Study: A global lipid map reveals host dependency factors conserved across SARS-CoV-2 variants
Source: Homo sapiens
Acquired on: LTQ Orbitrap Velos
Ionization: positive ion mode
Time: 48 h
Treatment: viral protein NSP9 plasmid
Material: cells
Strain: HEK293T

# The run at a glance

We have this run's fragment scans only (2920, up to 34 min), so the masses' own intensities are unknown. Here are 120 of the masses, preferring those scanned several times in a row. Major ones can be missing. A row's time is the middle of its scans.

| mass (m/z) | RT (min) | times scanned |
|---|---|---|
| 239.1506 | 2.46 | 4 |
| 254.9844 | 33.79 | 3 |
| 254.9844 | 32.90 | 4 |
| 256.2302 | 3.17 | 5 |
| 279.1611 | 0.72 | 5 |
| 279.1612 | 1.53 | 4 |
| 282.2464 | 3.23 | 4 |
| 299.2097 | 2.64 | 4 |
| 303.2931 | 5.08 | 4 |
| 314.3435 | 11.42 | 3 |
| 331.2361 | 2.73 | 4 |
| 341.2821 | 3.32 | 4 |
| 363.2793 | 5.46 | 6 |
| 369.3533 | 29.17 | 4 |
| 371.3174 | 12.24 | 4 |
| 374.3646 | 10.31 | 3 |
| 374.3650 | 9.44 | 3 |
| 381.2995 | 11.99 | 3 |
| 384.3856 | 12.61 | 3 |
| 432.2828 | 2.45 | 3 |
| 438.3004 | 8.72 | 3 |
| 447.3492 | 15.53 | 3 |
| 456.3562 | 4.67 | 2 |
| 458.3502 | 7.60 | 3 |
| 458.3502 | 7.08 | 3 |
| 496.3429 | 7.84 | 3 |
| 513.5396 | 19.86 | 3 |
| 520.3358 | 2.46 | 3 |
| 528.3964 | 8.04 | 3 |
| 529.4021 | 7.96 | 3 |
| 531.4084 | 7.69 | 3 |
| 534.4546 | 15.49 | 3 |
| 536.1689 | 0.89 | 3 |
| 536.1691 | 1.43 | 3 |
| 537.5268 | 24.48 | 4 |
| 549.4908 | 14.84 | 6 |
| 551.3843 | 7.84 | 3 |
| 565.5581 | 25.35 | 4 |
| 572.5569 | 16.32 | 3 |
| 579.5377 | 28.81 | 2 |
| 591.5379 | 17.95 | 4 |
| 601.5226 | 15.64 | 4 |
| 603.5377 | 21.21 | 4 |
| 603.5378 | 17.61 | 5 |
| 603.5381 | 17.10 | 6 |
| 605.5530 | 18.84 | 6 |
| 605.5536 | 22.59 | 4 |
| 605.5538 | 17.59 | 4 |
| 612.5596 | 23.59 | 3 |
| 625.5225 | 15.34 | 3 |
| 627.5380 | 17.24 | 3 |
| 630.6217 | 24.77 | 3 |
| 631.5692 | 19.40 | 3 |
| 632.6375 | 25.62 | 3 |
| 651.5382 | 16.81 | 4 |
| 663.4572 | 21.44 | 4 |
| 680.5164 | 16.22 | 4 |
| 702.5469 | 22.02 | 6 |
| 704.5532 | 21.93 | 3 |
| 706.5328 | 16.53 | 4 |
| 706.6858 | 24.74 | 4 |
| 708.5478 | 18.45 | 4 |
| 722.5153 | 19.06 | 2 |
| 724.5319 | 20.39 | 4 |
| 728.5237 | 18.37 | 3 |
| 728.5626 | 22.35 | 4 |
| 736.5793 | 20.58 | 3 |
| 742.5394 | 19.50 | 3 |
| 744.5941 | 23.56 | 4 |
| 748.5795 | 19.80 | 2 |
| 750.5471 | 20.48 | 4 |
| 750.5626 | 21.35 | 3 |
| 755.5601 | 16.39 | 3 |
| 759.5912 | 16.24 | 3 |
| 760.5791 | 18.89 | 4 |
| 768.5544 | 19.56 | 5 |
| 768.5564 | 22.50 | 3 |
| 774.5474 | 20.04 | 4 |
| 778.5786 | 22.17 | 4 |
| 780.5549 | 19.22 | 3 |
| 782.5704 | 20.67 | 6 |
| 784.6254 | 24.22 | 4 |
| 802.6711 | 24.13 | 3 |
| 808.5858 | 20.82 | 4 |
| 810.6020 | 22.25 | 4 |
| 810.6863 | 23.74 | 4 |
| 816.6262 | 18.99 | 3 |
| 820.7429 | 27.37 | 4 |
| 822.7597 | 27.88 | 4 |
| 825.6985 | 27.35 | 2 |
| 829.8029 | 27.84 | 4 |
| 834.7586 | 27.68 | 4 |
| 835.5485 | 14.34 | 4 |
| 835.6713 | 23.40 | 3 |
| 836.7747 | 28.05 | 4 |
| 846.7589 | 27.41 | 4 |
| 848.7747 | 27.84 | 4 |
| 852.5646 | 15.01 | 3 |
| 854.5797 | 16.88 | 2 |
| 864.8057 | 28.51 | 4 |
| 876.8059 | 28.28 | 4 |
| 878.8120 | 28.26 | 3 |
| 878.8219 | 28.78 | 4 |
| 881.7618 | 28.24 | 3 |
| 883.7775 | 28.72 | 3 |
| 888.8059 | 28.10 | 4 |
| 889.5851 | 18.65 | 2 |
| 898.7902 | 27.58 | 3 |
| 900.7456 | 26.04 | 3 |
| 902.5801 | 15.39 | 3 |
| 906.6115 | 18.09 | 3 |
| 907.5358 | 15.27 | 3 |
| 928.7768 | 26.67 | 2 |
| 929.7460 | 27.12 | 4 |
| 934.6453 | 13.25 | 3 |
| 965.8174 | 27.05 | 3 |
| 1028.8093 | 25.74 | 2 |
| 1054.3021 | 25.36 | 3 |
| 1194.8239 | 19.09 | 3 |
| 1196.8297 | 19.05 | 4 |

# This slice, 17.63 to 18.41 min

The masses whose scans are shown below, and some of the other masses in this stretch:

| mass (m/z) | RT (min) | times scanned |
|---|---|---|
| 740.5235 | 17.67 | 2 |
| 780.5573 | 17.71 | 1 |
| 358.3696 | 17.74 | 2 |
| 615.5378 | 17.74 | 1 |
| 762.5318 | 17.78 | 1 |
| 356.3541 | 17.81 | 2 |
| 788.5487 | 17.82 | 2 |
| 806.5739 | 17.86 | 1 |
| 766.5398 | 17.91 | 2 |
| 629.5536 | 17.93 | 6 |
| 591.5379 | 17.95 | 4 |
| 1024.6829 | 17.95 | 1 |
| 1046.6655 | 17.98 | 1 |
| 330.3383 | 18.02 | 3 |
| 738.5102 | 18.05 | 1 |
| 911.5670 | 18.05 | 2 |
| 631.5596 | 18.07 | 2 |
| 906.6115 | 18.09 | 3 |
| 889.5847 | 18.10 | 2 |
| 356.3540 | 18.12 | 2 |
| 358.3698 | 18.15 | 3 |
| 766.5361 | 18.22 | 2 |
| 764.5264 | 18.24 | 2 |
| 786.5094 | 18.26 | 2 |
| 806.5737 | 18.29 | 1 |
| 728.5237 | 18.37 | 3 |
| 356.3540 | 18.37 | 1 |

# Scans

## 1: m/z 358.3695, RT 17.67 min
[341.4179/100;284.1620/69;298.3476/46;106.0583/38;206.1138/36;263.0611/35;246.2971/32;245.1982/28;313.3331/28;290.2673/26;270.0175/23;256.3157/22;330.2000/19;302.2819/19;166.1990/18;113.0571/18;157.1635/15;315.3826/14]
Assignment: Ion formula C22H48NO2+; adduct and structure open.

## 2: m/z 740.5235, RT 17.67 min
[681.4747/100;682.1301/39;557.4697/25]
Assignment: A weak lead: PE 34:1, C39H76NO8P, [M+Na]+. Estimated probability 0.67.
Fragment ions: 557.4697 C31H67NaO4P+

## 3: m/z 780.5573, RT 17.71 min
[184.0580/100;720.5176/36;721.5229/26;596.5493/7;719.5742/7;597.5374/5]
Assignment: Ion formula probably C44H79NO8P+. A better scan would help confirm this.

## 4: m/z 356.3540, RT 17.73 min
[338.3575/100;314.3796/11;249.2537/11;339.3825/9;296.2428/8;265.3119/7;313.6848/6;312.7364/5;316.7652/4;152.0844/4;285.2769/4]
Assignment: Ion formula probably C22H46NO2+. Some main peaks are unassigned, so the spectrum may be mixed.

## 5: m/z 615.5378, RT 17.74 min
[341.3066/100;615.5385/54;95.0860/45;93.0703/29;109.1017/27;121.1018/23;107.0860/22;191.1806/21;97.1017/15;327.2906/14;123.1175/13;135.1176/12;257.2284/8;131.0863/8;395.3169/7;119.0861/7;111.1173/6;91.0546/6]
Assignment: Ion formula probably C40H71O4+. Estimated probability 0.87.
Fragment ions: 91.0546 C7H7+; 93.0703 C7H9+; 95.0860 C7H11+; 97.1017 C7H13+; 107.0860 C8H11+; 109.1017 C8H13+; 111.1173 C8H15+; 119.0861 C9H11+; 121.1018 C9H13+; 123.1175 C9H15+; 131.0863 C10H11+; 135.1176 C10H15+; 191.1806 C14H23+; 257.2284 C19H29+; 327.2906 C20H39O3+; 341.3066 C21H41O3+; 395.3169 C24H43O4+; 615.5385 precursor

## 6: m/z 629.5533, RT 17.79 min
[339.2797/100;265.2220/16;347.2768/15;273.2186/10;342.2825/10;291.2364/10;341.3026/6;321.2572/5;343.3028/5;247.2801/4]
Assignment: Ion formula probably C41H73O4+. A better scan would help confirm this. Some main peaks are unassigned, so the spectrum may be mixed.

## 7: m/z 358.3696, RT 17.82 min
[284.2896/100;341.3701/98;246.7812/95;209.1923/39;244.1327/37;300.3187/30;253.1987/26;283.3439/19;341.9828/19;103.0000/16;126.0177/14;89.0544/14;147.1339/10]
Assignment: Ion formula probably C22H48NO2+.

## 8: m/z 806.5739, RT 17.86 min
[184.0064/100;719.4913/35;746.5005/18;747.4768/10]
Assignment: Ion formula probably C46H81NO8P+. A better scan would help confirm this.

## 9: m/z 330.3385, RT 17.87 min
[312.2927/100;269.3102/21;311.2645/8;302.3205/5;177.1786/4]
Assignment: Ion formula probably C20H44NO2+. Some main peaks are unassigned, so the spectrum may be mixed.

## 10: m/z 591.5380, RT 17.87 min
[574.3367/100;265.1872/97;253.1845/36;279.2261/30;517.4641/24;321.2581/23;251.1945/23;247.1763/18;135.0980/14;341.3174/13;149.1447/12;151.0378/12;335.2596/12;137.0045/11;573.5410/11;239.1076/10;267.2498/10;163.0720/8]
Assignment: Ion formula probably C38H71O4+. Some main peaks are unassigned, so the spectrum may be mixed.

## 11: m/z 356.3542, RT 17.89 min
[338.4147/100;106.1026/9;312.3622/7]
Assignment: Ion formula C22H46NO2+; adduct and structure open. Some main peaks are unassigned, so the spectrum may be mixed.

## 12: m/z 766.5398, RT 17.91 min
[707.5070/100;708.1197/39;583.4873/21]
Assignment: Ion C41H78NNaO8P+, likely [M+Na]+ of C41H78NO8P; structure open. Estimated probability 0.92. Class: Glycerophospholipids. A better scan would help confirm this.
Fragment ions: 707.5070 C41H72O7P+

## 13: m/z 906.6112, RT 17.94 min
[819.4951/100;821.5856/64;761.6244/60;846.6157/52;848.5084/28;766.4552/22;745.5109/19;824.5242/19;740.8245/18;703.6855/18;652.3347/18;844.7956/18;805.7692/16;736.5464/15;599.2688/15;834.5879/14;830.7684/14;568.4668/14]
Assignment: Ion formula probably C47H89NO13P+. A better scan would help confirm this.

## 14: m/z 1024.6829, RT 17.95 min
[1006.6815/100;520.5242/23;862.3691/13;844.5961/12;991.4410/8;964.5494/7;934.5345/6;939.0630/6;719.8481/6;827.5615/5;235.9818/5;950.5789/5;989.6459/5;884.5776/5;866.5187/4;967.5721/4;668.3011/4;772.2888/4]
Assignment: Ion formula probably C52H98NO18+.

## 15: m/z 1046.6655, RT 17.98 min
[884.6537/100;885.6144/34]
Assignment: Ion formula probably C52H97NNaO18+. This ion alone may not settle the call. Estimated probability 0.73.
Fragment ions: 884.6537 C49H90NO12+

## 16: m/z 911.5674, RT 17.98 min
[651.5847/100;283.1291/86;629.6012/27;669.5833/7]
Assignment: Ion C47H85NaO13P+, likely [M+Na]+ of C47H85O13P; structure open. A better scan would help confirm this. Estimated probability 0.75.
Fragment ions: 651.5847 C39H81NaO3P+

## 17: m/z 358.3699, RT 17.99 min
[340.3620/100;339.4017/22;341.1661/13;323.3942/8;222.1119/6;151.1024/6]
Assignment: Ion formula probably C22H48NO2+.

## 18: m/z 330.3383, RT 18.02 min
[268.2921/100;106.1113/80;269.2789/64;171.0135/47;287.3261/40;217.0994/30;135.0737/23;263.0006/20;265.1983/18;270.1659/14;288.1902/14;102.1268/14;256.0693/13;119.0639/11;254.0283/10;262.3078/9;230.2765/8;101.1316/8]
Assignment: Ion formula probably C20H44NO2+. Some main peaks are unassigned, so the spectrum may be mixed.

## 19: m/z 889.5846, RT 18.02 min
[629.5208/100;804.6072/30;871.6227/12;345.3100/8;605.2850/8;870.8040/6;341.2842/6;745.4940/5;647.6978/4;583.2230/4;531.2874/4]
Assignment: Elutes with scan 16, and the two masses fit one molecule, C47H85O13P, as [M+Na]+ there and [M+H]+ here. That would make the ion C47H86O13P+.

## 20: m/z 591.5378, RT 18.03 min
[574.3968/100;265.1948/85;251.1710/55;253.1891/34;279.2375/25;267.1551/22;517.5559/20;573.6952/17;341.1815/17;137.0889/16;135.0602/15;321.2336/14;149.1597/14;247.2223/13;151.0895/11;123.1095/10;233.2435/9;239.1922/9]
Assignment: Ion formula probably C38H71O4+. A better scan would help confirm this. Some main peaks are unassigned, so the spectrum may be mixed.

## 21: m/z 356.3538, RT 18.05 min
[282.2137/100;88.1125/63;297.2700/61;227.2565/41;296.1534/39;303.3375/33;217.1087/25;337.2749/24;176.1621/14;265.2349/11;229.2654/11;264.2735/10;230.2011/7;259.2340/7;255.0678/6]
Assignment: Ion formula probably C22H46NO2+. Some main peaks are unassigned, so the spectrum may be mixed.

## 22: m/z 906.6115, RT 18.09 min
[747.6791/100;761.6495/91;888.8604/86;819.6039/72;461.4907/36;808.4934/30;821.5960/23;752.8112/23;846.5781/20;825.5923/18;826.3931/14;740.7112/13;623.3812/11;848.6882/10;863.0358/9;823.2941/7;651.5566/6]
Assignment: Elutes with scan 16, and the two masses fit one molecule, C47H85O13P, as [M+Na]+ there and [M+NH4]+ here. The ion is then C47H89NO13P+.

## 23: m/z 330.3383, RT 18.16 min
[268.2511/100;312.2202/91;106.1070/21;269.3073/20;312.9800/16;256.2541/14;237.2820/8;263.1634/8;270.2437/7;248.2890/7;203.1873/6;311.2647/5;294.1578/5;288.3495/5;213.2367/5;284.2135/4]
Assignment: Ion formula probably C20H44NO2+. Some main peaks are unassigned, so the spectrum may be mixed.

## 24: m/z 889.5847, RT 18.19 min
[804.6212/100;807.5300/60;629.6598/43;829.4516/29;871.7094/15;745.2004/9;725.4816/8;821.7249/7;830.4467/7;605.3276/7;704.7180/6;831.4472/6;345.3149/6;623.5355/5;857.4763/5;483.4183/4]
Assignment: This mass peaks at the same time as that of scan 16, and together they fit one molecule, C47H85O13P, as [M+Na]+ there and [M+H]+ here. So this ion is probably C47H86O13P+.

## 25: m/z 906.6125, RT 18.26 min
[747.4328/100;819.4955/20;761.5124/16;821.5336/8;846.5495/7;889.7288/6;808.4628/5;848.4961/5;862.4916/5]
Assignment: This mass peaks at the same time as that of scan 16, and together they fit one molecule, C47H85O13P, as [M+Na]+ there and [M+NH4]+ here. That would make the ion C47H89NO13P+.

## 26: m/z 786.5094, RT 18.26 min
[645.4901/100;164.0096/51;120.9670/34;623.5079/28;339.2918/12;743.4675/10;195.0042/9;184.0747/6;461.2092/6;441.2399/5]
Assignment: Ion formula probably C43H74NNaO8P+. Estimated probability 0.80. Class: Glycerophospholipids.
Fragment ions: 164.0096 C2H8NNaO4P+; 195.0042 C3H9NaO6P+; 339.2918 C21H39O3+; 441.2399 C21H39NaO6P+; 461.2092 C23H35NaO6P+; 623.5079 C41H67O4+; 743.4675 C41H69NaO8P+

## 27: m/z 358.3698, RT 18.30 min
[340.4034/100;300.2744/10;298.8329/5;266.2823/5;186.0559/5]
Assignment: Ion formula probably C22H48NO2+.

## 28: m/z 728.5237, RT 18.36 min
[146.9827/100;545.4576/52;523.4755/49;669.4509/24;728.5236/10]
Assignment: Ion C38H76NNaO8P+, likely [M+Na]+ of C38H76NO8P; structure open. Estimated probability 0.90. Class: Glycerophospholipids.
Fragment ions: 146.9827 C2H5NaO4P+; 523.4755 C33H63O4+; 545.4576 C33H62NaO4+; 669.4509 C35H67NaO8P+; 728.5236 precursor

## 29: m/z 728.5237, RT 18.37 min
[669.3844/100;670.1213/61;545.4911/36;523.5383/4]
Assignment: Ion formula C38H76NNaO8P+; adduct and structure open. A better scan would help confirm this. Some main peaks are unassigned, so the spectrum may be mixed.

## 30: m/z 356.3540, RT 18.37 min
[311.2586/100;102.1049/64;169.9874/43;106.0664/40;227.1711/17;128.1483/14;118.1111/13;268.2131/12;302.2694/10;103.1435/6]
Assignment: Ion formula C22H46NO2+; adduct and structure open. Some main peaks are unassigned, so the spectrum may be mixed.

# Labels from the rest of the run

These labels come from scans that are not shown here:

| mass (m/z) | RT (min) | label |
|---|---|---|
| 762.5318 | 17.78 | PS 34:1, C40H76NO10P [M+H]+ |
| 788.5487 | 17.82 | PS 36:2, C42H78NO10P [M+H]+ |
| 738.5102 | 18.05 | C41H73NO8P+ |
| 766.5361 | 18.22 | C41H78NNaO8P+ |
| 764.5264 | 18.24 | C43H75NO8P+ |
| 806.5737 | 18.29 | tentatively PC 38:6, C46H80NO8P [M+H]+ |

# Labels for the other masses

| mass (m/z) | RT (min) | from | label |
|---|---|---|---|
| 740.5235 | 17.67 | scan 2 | tentatively PE 34:1, C39H76NO8P [M+Na]+ |
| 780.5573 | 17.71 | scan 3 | tentatively C44H79NO8P+ |
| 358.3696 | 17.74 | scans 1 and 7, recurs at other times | probably C22H48NO2+ (perhaps background, or a peak's tail) |
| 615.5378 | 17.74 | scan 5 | tentatively C40H71O4+ |
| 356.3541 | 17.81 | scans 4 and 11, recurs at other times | tentatively C22H46NO2+ (the spectrum may be mixed) (perhaps background, or a peak's tail) |
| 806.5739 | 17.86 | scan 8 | tentatively C46H81NO8P+ |
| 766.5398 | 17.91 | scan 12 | probably C41H78NO8P [M+Na]+ |
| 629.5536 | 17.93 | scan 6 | tentatively C41H73O4+ (the spectrum may be mixed) |
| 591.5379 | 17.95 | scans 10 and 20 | tentatively C38H71O4+ (the spectrum may be mixed) |
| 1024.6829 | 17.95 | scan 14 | tentatively C52H98NO18+ |
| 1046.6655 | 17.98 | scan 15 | tentatively C52H97NNaO18+ |
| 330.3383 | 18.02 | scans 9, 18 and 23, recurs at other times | tentatively C20H44NO2+ (the spectrum may be mixed) (perhaps background, or a peak's tail) |
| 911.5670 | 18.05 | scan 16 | probably C47H85O13P [M+Na]+ |
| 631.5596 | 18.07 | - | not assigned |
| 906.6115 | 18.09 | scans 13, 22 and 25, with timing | probably [M+NH4]+ of the molecule that gives 911.5670 (C47H85O13P) |
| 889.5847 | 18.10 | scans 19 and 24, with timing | probably [M+H]+ of the molecule that gives 911.5670 (C47H85O13P) |
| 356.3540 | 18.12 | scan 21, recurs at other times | tentatively C22H46NO2+ (the spectrum may be mixed) (perhaps background, or a peak's tail) |
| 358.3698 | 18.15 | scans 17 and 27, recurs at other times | tentatively C22H48NO2+ (perhaps background, or a peak's tail) |
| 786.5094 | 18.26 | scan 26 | tentatively C43H74NNaO8P+ |
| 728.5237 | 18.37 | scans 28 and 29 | probably C38H76NO8P [M+Na]+ |
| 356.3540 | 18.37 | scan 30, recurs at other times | probably C22H46NO2+ (the spectrum may be mixed) (perhaps background, or a peak's tail) |

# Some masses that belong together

- At 18.05 min, 3 masses probably come from one molecule, C47H85O13P: 911.5670 [M+Na]+, 889.5847 [M+H]+ and 906.6115 [M+NH4]+.